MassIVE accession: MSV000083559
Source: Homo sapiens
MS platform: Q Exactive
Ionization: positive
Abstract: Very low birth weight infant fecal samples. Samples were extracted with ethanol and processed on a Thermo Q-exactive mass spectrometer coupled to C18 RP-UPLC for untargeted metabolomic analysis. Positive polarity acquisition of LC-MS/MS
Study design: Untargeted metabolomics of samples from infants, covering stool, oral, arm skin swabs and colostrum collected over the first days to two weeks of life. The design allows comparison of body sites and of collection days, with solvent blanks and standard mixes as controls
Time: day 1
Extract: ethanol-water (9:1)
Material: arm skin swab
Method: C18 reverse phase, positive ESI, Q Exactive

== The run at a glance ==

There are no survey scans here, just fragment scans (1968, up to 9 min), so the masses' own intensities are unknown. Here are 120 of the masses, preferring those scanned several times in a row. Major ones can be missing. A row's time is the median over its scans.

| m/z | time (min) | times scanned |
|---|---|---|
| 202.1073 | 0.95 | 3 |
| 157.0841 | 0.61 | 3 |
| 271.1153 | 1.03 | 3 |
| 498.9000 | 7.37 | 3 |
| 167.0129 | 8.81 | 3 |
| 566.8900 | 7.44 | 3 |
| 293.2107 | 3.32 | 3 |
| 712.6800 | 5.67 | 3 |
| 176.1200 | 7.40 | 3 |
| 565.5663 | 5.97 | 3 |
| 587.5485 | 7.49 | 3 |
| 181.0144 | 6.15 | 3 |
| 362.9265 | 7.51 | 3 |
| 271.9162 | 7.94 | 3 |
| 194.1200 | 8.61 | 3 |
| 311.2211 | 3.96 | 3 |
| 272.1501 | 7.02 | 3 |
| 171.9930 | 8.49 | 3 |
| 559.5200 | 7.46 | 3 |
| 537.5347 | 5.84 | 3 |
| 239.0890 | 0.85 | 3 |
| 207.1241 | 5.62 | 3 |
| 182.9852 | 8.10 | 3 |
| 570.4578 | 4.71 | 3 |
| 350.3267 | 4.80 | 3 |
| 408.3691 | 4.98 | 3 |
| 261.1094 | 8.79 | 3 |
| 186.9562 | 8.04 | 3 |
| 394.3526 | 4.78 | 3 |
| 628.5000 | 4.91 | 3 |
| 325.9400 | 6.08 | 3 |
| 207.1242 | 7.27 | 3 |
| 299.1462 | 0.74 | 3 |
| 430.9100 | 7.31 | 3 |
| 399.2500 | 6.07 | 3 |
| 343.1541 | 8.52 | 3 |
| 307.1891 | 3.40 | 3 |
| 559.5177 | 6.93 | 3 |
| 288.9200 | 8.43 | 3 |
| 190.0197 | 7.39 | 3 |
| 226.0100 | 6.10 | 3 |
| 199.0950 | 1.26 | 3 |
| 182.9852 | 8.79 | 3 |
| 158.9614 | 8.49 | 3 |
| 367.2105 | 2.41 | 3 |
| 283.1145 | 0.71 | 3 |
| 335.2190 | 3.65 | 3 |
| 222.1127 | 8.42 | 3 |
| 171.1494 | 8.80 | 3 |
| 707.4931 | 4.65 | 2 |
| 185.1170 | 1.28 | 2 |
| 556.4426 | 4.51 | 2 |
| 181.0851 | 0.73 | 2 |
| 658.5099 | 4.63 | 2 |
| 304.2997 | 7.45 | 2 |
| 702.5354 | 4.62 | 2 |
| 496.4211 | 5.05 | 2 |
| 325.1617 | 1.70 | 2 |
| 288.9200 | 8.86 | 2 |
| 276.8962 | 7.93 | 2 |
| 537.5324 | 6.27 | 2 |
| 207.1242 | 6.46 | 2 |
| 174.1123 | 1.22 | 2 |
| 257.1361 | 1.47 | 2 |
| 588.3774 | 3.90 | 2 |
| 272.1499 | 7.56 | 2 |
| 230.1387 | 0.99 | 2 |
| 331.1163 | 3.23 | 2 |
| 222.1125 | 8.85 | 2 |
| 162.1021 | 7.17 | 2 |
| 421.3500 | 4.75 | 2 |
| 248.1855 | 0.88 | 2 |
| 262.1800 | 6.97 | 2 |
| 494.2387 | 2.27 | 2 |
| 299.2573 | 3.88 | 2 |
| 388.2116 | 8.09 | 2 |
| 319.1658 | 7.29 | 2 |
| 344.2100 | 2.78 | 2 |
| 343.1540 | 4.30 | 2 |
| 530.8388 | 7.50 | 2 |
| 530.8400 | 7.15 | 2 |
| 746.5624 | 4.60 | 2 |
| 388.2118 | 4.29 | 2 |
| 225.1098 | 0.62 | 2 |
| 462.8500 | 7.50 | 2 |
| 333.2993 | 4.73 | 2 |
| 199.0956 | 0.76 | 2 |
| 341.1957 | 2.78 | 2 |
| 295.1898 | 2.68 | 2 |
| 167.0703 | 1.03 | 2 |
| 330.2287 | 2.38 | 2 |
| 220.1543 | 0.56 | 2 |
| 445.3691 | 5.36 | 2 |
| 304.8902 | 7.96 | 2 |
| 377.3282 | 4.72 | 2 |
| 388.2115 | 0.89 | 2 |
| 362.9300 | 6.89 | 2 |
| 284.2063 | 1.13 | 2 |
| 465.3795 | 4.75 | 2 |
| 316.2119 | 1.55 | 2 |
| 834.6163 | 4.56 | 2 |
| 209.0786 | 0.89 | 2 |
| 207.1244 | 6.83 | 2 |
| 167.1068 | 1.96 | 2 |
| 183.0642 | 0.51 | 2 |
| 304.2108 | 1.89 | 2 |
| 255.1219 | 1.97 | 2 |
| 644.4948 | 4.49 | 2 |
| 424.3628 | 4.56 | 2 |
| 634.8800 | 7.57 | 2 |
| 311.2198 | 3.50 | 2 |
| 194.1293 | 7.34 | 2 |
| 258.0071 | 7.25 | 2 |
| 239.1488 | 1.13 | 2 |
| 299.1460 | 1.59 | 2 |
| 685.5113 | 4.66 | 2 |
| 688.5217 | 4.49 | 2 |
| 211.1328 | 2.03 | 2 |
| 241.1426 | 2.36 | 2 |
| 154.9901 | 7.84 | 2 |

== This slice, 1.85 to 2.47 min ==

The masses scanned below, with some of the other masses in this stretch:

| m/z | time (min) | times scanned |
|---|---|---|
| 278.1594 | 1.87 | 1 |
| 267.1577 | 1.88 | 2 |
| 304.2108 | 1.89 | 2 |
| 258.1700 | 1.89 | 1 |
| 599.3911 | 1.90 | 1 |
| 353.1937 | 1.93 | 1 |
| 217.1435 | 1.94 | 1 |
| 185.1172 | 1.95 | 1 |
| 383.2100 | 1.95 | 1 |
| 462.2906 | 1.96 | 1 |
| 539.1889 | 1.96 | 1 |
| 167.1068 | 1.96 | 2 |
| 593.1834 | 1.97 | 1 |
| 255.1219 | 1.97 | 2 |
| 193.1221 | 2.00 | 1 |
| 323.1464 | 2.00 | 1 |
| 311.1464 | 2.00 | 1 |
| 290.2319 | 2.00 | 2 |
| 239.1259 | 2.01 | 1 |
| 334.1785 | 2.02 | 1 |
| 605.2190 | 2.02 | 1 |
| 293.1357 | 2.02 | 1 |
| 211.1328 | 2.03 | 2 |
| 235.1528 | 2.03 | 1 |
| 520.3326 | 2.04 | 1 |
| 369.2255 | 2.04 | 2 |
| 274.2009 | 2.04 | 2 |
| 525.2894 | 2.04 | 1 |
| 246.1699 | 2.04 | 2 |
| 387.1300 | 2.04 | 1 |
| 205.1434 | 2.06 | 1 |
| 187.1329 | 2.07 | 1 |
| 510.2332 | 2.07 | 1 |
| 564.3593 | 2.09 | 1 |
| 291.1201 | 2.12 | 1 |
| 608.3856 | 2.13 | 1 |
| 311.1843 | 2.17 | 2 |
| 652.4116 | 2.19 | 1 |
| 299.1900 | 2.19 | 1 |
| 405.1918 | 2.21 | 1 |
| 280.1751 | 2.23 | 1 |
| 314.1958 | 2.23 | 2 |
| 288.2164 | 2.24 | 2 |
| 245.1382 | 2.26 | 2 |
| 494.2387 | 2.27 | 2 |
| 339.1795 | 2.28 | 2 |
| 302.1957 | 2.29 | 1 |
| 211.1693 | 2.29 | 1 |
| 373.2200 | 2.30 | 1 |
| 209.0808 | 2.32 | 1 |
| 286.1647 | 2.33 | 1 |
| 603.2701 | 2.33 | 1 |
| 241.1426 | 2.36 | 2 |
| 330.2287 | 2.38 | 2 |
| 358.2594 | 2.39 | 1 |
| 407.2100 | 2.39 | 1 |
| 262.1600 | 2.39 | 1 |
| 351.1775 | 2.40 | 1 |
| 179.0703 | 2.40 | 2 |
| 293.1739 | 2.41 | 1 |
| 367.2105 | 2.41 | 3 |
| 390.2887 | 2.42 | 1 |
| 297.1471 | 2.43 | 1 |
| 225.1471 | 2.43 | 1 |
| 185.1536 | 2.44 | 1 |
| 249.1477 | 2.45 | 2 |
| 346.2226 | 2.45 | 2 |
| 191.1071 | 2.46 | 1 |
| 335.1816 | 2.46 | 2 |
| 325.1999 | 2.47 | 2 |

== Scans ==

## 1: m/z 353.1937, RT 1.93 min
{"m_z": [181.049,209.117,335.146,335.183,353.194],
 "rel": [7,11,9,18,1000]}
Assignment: Composition C17H30NaO6+; not identified further. Confidence 0.93.
Fragment ions:
- 209.117 C12H17O3+
- 335.183 C17H28NaO5+
- 353.194 precursor

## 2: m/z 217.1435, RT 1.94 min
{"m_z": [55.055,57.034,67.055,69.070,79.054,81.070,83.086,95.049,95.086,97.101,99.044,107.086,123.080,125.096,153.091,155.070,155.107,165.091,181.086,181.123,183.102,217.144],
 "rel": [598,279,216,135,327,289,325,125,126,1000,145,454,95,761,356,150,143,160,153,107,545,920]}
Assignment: Tentatively the lipid MG 8:0;O (C11H22O5, [M+H-H2O]+). Confidence 0.74.
Fragment ions:
- 55.055 C4H7+
- 57.034 C3H5O+
- 67.055 C5H7+
- 69.070 C5H9+
- 79.054 C6H7+
- 81.070 C6H9+
- 83.086 C6H11+
- 95.049 C6H7O+
- 95.086 C7H11+
- 97.101 C7H13+
- 99.044 C5H7O2+
- 107.086 C8H11+
- 123.080 C8H11O+
- 125.096 C8H13O+
- 153.091 C9H13O2+
- 155.070 C8H11O3+
- 155.107 C9H15O2+
- 165.091 C10H13O2+
- 181.123 C11H17O2+
- 183.102 C10H15O3+
- 217.144 precursor

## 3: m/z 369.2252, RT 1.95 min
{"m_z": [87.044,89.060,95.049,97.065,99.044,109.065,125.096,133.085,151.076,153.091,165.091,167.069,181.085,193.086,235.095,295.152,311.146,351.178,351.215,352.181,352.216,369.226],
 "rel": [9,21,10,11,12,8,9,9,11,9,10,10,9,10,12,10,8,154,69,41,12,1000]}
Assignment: Best ion formula, uncertain: C20H33O6+. This scan alone may not settle the call.

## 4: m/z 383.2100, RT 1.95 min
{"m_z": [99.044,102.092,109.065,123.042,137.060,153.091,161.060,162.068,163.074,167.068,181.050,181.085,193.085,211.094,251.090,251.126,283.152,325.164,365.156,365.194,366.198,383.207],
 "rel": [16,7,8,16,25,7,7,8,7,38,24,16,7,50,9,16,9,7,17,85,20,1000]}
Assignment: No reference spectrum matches. No confident formula. Low-mass fragments fit 109.065 C7H9O+, 102.092 C5H12NO+, 99.044 C5H7O2+.

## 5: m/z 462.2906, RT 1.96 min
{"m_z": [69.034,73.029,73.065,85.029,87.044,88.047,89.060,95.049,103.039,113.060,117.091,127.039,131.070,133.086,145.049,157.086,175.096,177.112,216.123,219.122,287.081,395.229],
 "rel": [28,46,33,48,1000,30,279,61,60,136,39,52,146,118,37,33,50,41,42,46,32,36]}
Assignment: Ion C19H44NO11+, likely [M+NH4]+ of C19H40O11; structure open. Confidence 0.75. Class: Organooxygen compounds.
Candidates for C19H40O11 [M+NH4]+, with the chance of each:
- COC(O)COCCOCCOCCOCCOCCOCCOCCOCCO (18%)
- OCCOCCOCCOCCOCCOCCOCCOCCOCCOCO (5%)
- not listed (77%)
Fragment ions:
- 73.029 C3H5O2+
- 85.029 C4H5O2+
- 87.044 C4H7O2+
- 89.060 C4H9O2+
- 95.049 C6H7O+
- 103.039 C4H7O3+
- 113.060 C6H9O2+
- 127.039 C6H7O3+
- 131.070 C6H11O3+
- 133.086 C6H13O3+
- 175.096 C8H15O4+
- 177.112 C8H17O4+
- 216.123 C10H18NO4+
- 219.122 C10H19O5+

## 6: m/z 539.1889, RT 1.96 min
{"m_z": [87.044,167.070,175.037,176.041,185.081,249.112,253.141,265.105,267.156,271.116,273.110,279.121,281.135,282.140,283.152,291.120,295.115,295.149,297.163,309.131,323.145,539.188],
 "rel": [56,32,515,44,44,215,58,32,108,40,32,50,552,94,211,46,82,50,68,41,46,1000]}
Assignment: Ion C27H32NaO10+, likely [M+Na]+ of C27H32O10; structure open. Another ion of the same compound would help confirm this. Confidence 0.76.
Fragment ions:
- 87.044 C4H7O2+
- 167.070 C9H11O3+
- 175.037 C8H8NaO3+
- 185.081 C9H13O4+
- 249.112 C14H17O4+
- 253.141 C12H22NaO4+
- 265.105 C12H18NaO5+
- 267.156 C13H24NaO4+
- 271.116 C11H20NaO6+
- 273.110 C14H18NaO4+
- 279.121 C13H20NaO5+
- 281.135 C13H22NaO5+
- 283.152 C13H24NaO5+
- 291.120 C14H20NaO5+
- 295.115 C13H20NaO6+
- 295.149 C23H19+
- 309.131 C14H22NaO6+
- 323.145 C15H24NaO6+
- 539.188 precursor

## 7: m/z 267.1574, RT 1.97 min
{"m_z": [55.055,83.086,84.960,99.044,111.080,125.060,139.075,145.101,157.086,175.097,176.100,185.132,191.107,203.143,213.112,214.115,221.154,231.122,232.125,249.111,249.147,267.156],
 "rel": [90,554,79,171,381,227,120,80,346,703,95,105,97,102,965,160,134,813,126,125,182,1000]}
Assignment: Ion C13H24NaO4+, likely [M+Na]+ of C13H24O4; structure open. Confidence 0.80.
Fragment ions:
- 55.055 C4H7+
- 83.086 C6H11+
- 99.044 C5H7O2+
- 111.080 C7H11O+
- 125.060 C7H9O2+
- 139.075 C8H11O2+
- 145.101 C11H13+
- 157.086 C8H13O3+
- 175.097 C8H15O4+
- 249.147 C13H22NaO3+
- 267.156 precursor

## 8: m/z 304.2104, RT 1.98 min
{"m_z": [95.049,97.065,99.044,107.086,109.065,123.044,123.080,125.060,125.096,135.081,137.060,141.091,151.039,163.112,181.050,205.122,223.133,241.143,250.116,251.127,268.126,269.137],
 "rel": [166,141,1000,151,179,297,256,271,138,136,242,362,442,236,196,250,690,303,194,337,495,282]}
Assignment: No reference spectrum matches. No confident formula. Low-mass fragments fit 107.086 C8H11+, 99.044 C5H7O2+, 95.049 C6H7O+.

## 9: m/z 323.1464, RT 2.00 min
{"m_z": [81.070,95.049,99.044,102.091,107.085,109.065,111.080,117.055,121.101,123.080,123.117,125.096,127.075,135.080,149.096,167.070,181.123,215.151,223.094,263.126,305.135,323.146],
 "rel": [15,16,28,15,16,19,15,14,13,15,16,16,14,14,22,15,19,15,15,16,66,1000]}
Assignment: Best ion formula, uncertain: C15H24NaO6+. Confidence 0.82.
Fragment ions:
- 81.070 C6H9+
- 95.049 C6H7O+
- 99.044 C5H7O2+
- 107.085 C8H11+
- 109.065 C7H9O+
- 111.080 C7H11O+
- 117.055 C5H9O3+
- 121.101 C9H13+
- 123.080 C8H11O+
- 123.117 C9H15+
- 125.096 C8H13O+
- 127.075 C7H11O2+
- 135.080 C9H11O+
- 149.096 C10H13O+
- 167.070 C9H11O3+
- 181.123 C11H17O2+
- 223.094 C10H16NaO4+
- 263.126 C13H20NaO4+
- 305.135 C15H22NaO5+
- 323.146 precursor

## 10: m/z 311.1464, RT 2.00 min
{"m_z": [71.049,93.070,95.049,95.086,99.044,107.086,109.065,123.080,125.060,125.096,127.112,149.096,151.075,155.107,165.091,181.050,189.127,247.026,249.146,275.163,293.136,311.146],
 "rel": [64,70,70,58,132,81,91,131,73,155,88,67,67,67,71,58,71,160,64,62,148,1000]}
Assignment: Ion C14H24NaO6+, likely [M+Na]+ of C14H24O6; structure open. Confidence 0.90.
Fragment ions:
- 71.049 C4H7O+
- 93.070 C7H9+
- 95.049 C6H7O+
- 95.086 C7H11+
- 99.044 C5H7O2+
- 107.086 C8H11+
- 109.065 C7H9O+
- 123.080 C8H11O+
- 125.060 C7H9O2+
- 125.096 C8H13O+
- 127.112 C8H15O+
- 149.096 C10H13O+
- 151.075 C9H11O2+
- 155.107 C9H15O2+
- 165.091 C10H13O2+
- 189.127 C13H17O+
- 249.146 C13H22NaO3+
- 293.136 C14H22NaO5+
- 311.146 precursor

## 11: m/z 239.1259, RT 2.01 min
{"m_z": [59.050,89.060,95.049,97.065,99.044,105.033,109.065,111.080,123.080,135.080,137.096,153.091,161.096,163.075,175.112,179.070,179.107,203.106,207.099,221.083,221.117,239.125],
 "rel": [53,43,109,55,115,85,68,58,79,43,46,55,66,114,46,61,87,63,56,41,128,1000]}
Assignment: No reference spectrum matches. No confident formula. Precursor loses CH4O to 207.099. Low-mass fragments fit 97.065 C6H9O+, 89.060 C4H9O2+, 59.050 C3H7O+. Often a marker: 89.060 (polyethylene glycol unit); isomers are possible.

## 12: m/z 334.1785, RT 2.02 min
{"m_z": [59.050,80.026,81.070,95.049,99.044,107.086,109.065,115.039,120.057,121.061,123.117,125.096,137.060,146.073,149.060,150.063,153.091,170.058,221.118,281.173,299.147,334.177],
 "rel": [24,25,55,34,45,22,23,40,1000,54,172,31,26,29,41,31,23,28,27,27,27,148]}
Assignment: Best ion formula, uncertain: C16H29ClNO4+. This scan alone may not settle the call. Confidence 0.72.
Fragment ions:
- 81.070 C6H9+
- 99.044 C5H7O2+
- 115.039 C5H7O3+
- 120.057 C5H11ClN+
- 123.117 C9H15+
- 149.060 C9H9O2+
- 334.177 precursor

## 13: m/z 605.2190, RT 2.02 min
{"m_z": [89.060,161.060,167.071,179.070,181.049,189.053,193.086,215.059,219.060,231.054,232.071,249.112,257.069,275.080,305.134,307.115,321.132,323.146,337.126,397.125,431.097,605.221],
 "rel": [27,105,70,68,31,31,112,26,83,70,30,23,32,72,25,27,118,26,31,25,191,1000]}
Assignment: Ion C28H38NaO13+, likely [M+Na]+ of C28H38O13; structure open. Confidence 0.92.
Candidates for C28H38O13 [M+Na]+, with the chance of each:
- Lyoniresinol 9'-glucoside, COc1cc(C2c3c(cc(OC)c(O)c3OC)CC(CO)C2COC2OC(CO)C(O)C(O)C2O)cc(OC)c1O (25%)
- COc1cc(C2c3c(cc(OC)c(O)c3OC)CC(CO)C2C2(OC)OC(CO)C(O)C(O)C2O)cc(OC)c1O (9%)
- Lyoniresinol 9-glucoside, COc1cc(C2c3c(cc(OC)c(O)c3OC)CC(COC3OC(CO)C(O)C(O)C3O)C2CO)cc(OC)c1O (4%)
- not listed (62%)
Fragment ions:
- 89.060 C4H9O2+
- 161.060 C10H9O2+
- 167.071 C9H11O3+
- 179.070 C10H11O3+
- 181.049 C9H9O4+
- 189.053 C9H10NaO3+
- 193.086 C11H13O3+
- 232.071 C11H13NaO4+•
- 249.112 C14H17O4+
- 307.115 C14H20NaO6+
- 321.132 C15H22NaO6+
- 323.146 C15H24NaO6+
- 337.126 C15H22NaO7+
- 397.125 C20H22NaO7+
- 431.097 C19H20NaO10+
- 605.221 precursor

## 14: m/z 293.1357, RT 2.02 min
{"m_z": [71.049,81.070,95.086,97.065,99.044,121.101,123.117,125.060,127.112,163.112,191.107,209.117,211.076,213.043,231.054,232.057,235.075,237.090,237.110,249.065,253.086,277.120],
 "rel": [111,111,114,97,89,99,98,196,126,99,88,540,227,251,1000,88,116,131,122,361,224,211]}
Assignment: Best ion formula, uncertain: C14H22NaO5+. Another ion of the same compound would help confirm this. Some main peaks are unassigned, so the spectrum may be mixed.

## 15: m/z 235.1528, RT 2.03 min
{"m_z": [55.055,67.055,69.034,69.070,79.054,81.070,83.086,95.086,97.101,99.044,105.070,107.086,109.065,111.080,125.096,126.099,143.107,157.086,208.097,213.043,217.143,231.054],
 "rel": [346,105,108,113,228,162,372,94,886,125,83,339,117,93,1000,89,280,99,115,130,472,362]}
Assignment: Tentatively the lipid MG 8:0;O (C11H22O5, [M+H]+). Confidence 0.74.
Fragment ions:
- 55.055 C4H7+
- 67.055 C5H7+
- 69.034 C4H5O+
- 69.070 C5H9+
- 79.054 C6H7+
- 81.070 C6H9+
- 83.086 C6H11+
- 95.086 C7H11+
- 97.101 C7H13+
- 99.044 C5H7O2+
- 105.070 C8H9+
- 107.086 C8H11+
- 109.065 C7H9O+
- 111.080 C7H11O+
- 125.096 C8H13O+
- 143.107 C8H15O2+
- 157.086 C8H13O3+
- 217.143 C11H21O4+

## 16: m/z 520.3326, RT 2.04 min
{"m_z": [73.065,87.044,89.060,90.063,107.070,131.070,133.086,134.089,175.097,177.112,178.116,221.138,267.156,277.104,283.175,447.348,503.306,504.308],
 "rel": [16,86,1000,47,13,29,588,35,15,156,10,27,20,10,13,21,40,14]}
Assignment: C22H46O12, seen as [M+NH4]+. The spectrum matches undecaethylene glycol, OCCOCCOCCOCCOCCOCCOCCOCCOCCOCCOCCO (MSI level 2).
Fragment ions:
- 73.065 C4H9O+
- 87.044 C4H7O2+
- 89.060 C4H9O2+ (*CCOCCO)
- 131.070 C6H11O3+
- 133.086 C6H13O3+ (*CCOCCOCCO)
- 175.097 C8H15O4+
- 177.112 C8H17O4+ (*CCOCCOCCOCCO)
- 221.138 C10H21O5+ (*CCOCCOCCOCCOCCO)
- 503.306 C22H47O12+

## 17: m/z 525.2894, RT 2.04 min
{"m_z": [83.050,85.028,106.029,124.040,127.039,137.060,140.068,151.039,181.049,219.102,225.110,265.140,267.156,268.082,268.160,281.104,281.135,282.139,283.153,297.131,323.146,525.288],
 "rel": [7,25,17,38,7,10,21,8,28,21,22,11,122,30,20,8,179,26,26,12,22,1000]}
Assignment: Elutes with scan 16, and together they fit one molecule, C22H46O12, as [M+NH4]+ there and [M+Na]+ here. Going by this scan only: Best ion formula, uncertain: C24H45O12+. This scan alone may not settle the call.

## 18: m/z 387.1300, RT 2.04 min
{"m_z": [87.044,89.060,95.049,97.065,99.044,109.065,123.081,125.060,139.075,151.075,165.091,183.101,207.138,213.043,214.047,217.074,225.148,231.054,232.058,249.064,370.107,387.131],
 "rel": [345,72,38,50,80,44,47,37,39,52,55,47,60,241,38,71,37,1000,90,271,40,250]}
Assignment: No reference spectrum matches. No confident formula. Low-mass fragments fit 99.044 C5H7O2+, 89.060 C4H9O2+, 87.044 C4H7O2+.

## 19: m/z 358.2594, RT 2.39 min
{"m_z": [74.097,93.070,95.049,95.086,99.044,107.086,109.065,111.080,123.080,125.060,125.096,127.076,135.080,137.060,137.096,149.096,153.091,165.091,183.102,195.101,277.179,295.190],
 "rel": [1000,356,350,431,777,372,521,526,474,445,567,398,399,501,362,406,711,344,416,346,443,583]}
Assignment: Best ion formula, uncertain: C19H36NO5+. Confidence 0.84.
Fragment ions:
- 93.070 C7H9+
- 95.049 C6H7O+
- 95.086 C7H11+
- 99.044 C5H7O2+
- 107.086 C8H11+
- 109.065 C7H9O+
- 111.080 C7H11O+
- 123.080 C8H11O+
- 125.060 C7H9O2+
- 125.096 C8H13O+
- 127.076 C7H11O2+
- 135.080 C9H11O+
- 137.060 C8H9O2+
- 137.096 C9H13O+
- 149.096 C10H13O+
- 153.091 C9H13O2+
- 165.091 C10H13O2+
- 183.102 C10H15O3+
- 195.101 C11H15O3+
- 277.179 C17H25O3+
- 295.190 C17H27O4+

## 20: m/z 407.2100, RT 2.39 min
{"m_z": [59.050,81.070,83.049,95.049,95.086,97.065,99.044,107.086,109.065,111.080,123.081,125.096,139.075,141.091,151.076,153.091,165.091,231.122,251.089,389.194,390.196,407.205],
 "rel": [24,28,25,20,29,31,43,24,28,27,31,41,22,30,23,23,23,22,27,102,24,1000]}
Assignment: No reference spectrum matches. No confident formula. Low-mass fragments fit 123.081 C8H11O+, 111.080 C7H11O+, 109.065 C7H9O+, 107.086 C8H11+, 99.044 C5H7O2+, 95.086 C7H11+, 83.049 C5H7O+, 81.070 C6H9+, 59.050 C3H7O+.

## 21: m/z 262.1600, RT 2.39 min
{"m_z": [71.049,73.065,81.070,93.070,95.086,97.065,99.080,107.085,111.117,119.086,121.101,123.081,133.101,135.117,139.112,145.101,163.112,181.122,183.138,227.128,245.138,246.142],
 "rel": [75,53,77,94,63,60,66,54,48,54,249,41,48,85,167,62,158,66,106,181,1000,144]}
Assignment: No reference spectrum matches. No confident formula. Low-mass fragments fit 99.080 C6H11O+, 97.065 C6H9O+, 95.086 C7H11+, 81.070 C6H9+, 73.065 C4H9O+, 71.049 C4H7O+.

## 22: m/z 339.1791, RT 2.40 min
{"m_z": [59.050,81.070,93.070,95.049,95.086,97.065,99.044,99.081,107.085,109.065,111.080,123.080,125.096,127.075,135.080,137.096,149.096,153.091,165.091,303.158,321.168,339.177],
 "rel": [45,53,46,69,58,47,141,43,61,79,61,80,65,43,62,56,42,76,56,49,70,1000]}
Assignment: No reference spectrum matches. Tentative formulas, best first: C18H27O6+ 0.86; C16H28NaO6+ 0.08. Under C18H27O6+: peaks explained: 303.158 C18H23O4+, 165.091 C10H13O2+, 153.091 C9H13O2+, 149.096 C10H13O+, 137.096 C9H13O+, 135.080 C9H11O+, 127.075 C7H11O2+, 125.096 C8H13O+, 123.080 C8H11O+, 111.080 C7H11O+, 109.065 C7H9O+, 107.085 C8H11+, 99.081 C6H11O+, 99.044 C5H7O2+, 97.065 C6H9O+, 95.086 C7H11+, 95.049 C6H7O+, 93.070 C7H9+, 81.070 C6H9+, 59.050 C3H7O+. Precursor loses H2O to 321.168, 2 H2O to 303.158.

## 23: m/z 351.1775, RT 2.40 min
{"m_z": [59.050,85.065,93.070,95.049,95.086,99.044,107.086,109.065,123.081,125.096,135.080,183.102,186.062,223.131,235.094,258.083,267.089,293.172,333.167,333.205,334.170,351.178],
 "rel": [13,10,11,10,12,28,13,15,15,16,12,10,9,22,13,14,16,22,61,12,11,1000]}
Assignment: Best ion formula, uncertain: C17H28NaO6+. Confidence 0.84.
Fragment ions:
- 59.050 C3H7O+
- 85.065 C5H9O+
- 93.070 C7H9+
- 95.049 C6H7O+
- 95.086 C7H11+
- 99.044 C5H7O2+
- 107.086 C8H11+
- 109.065 C7H9O+
- 123.081 C8H11O+
- 125.096 C8H13O+
- 135.080 C9H11O+
- 183.102 C10H15O3+
- 223.131 C11H20NaO3+
- 235.094 C11H16NaO4+
- 293.172 C15H26NaO4+
- 333.167 C17H26NaO5+
- 351.178 precursor

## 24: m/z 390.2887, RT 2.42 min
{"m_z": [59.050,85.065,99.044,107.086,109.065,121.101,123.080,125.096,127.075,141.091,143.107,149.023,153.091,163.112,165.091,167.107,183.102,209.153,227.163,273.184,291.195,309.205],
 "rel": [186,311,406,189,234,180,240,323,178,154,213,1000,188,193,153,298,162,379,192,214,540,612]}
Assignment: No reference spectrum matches. No confident formula. Low-mass fragments fit 163.112 C11H15O+, 125.096 C8H13O+, 121.101 C9H13+, 109.065 C7H9O+, 107.086 C8H11+, 99.044 C5H7O2+, 85.065 C5H9O+, 59.050 C3H7O+.

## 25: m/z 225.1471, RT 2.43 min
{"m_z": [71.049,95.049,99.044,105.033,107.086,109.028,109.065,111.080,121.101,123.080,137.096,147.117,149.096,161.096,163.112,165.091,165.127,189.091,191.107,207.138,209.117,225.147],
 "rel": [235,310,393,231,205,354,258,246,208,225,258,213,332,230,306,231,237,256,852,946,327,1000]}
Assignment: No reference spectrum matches. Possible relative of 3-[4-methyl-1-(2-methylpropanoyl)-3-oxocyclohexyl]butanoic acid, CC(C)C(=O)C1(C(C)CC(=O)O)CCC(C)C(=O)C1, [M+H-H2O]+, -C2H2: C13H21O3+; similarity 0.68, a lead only. No confident formula. Low-mass fragments fit 147.117 C11H15+, 137.096 C9H13O+, 121.101 C9H13+, 109.028 C6H5O2+, 107.086 C8H11+, 99.044 C5H7O2+, 95.049 C6H7O+, 71.049 C4H7O+.

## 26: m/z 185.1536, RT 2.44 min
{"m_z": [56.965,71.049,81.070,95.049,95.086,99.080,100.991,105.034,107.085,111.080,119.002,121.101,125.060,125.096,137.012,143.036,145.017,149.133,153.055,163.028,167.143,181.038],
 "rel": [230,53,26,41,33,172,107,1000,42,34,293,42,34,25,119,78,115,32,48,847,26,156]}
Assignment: Ion C11H21O2+, likely [M+H]+ of C11H20O2; structure open. Some main peaks are unassigned, so the spectrum may be mixed.

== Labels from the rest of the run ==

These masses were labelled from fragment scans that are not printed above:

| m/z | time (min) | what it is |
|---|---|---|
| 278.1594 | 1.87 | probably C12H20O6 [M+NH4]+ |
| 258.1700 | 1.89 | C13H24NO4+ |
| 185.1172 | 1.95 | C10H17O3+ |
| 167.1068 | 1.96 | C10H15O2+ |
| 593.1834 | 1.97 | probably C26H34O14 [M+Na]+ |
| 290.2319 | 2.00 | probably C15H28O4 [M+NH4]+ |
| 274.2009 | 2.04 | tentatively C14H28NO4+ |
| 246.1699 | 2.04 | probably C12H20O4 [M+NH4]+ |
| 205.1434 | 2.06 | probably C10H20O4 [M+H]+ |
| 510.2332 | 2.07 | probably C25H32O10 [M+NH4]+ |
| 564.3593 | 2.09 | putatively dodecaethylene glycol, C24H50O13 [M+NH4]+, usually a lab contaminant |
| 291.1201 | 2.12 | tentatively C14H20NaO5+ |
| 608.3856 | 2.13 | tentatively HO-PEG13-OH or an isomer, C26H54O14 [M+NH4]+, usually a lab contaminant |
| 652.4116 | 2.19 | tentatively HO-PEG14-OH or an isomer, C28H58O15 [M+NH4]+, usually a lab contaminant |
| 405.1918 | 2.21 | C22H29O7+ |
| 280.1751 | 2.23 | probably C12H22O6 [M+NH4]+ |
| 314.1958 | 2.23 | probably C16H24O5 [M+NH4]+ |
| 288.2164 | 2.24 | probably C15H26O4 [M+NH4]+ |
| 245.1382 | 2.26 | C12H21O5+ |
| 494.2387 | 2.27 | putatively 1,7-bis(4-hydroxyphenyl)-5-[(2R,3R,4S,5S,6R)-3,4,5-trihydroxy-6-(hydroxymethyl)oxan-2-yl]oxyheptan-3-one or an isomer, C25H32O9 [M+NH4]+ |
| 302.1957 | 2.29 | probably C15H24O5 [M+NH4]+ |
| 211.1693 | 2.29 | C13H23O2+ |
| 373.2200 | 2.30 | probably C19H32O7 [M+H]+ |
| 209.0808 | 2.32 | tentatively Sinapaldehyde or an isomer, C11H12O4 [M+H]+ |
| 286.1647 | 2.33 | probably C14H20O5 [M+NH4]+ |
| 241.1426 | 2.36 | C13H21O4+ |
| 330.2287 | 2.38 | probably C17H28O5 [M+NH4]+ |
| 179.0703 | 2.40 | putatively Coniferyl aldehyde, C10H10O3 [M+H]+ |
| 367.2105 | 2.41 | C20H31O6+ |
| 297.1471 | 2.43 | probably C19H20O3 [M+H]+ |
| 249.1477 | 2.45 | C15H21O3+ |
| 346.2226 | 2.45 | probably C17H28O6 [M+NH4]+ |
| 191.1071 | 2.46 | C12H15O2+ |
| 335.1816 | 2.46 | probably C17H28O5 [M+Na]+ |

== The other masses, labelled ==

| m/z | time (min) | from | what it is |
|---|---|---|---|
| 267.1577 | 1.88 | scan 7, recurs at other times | probably C13H24O4 [M+Na]+ (perhaps background, or a peak's tail) |
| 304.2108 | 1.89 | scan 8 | not assigned |
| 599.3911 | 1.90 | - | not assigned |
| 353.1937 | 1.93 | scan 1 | C17H30NaO6+ |
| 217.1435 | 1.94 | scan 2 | tentatively MG 8:0;O, C11H22O5 [M+H-H2O]+ |
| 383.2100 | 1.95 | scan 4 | not assigned |
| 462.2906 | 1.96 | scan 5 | probably C19H40O11 [M+NH4]+ |
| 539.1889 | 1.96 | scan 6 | probably C27H32O10 [M+Na]+ |
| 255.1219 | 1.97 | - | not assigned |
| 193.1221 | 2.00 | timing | probably [M+H-2H2O]+ of the molecule that gives 246.1699 (C12H20O4) |
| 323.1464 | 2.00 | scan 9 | tentatively C15H24NaO6+ |
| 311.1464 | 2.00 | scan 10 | probably C14H24O6 [M+Na]+ |
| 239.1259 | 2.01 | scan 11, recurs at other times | not assigned (perhaps background, or a peak's tail) |
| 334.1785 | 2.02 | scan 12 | tentatively C16H29ClNO4+ |
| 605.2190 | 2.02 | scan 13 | probably C28H38O13 [M+Na]+ |
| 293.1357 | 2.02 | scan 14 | tentatively C14H22NaO5+ (the spectrum may be mixed) |
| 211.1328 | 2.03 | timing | probably [M+H-H2O]+ of the molecule that gives 246.1699 (C12H20O4) |
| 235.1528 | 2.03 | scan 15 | tentatively MG 8:0;O, C11H22O5 [M+H]+ |
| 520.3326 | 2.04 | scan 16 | putatively undecaethylene glycol, C22H46O12 [M+NH4]+, usually a lab contaminant |
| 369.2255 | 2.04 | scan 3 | tentatively C20H33O6+ |
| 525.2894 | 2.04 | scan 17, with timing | tentatively C24H45O12+, though it may just be [M+Na]+ of the molecule that gives 520.3326 (putatively undecaethylene glycol), usually a lab contaminant |
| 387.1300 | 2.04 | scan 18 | not assigned |
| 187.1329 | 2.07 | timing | probably [M+H-H2O]+ of the molecule that gives 205.1434 (C10H20O4) |
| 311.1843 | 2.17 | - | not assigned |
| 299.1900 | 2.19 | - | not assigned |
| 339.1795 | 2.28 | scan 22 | not assigned |
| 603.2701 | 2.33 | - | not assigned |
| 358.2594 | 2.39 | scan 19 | tentatively C19H36NO5+ |
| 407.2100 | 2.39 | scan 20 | not assigned |
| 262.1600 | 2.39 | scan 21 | not assigned |
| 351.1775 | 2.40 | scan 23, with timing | probably [M+Na]+ of the molecule that gives 346.2226 (C17H28O6) |
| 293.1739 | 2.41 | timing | probably [M+H-2H2O]+ of the molecule that gives 346.2226 (C17H28O6) |
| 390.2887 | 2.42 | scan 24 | not assigned |
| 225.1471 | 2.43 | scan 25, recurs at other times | not assigned (perhaps background, or a peak's tail) |
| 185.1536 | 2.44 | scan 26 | probably C11H20O2 [M+H]+ (the spectrum may be mixed) |
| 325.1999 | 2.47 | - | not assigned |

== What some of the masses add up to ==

- At 2.04 min, 3 masses probably come from one molecule, C12H20O4: 246.1699 [M+NH4]+, 211.1328 [M+H-H2O]+ and 193.1221 [M+H-2H2O]+.
- At 2.06 min, 2 masses probably come from one molecule, C10H20O4: 205.1434 [M+H]+ and 187.1329 [M+H-H2O]+.
- At 2.45 min, 3 masses probably come from one molecule, C17H28O6: 346.2226 [M+NH4]+, 351.1775 [M+Na]+ and 293.1739 [M+H-2H2O]+.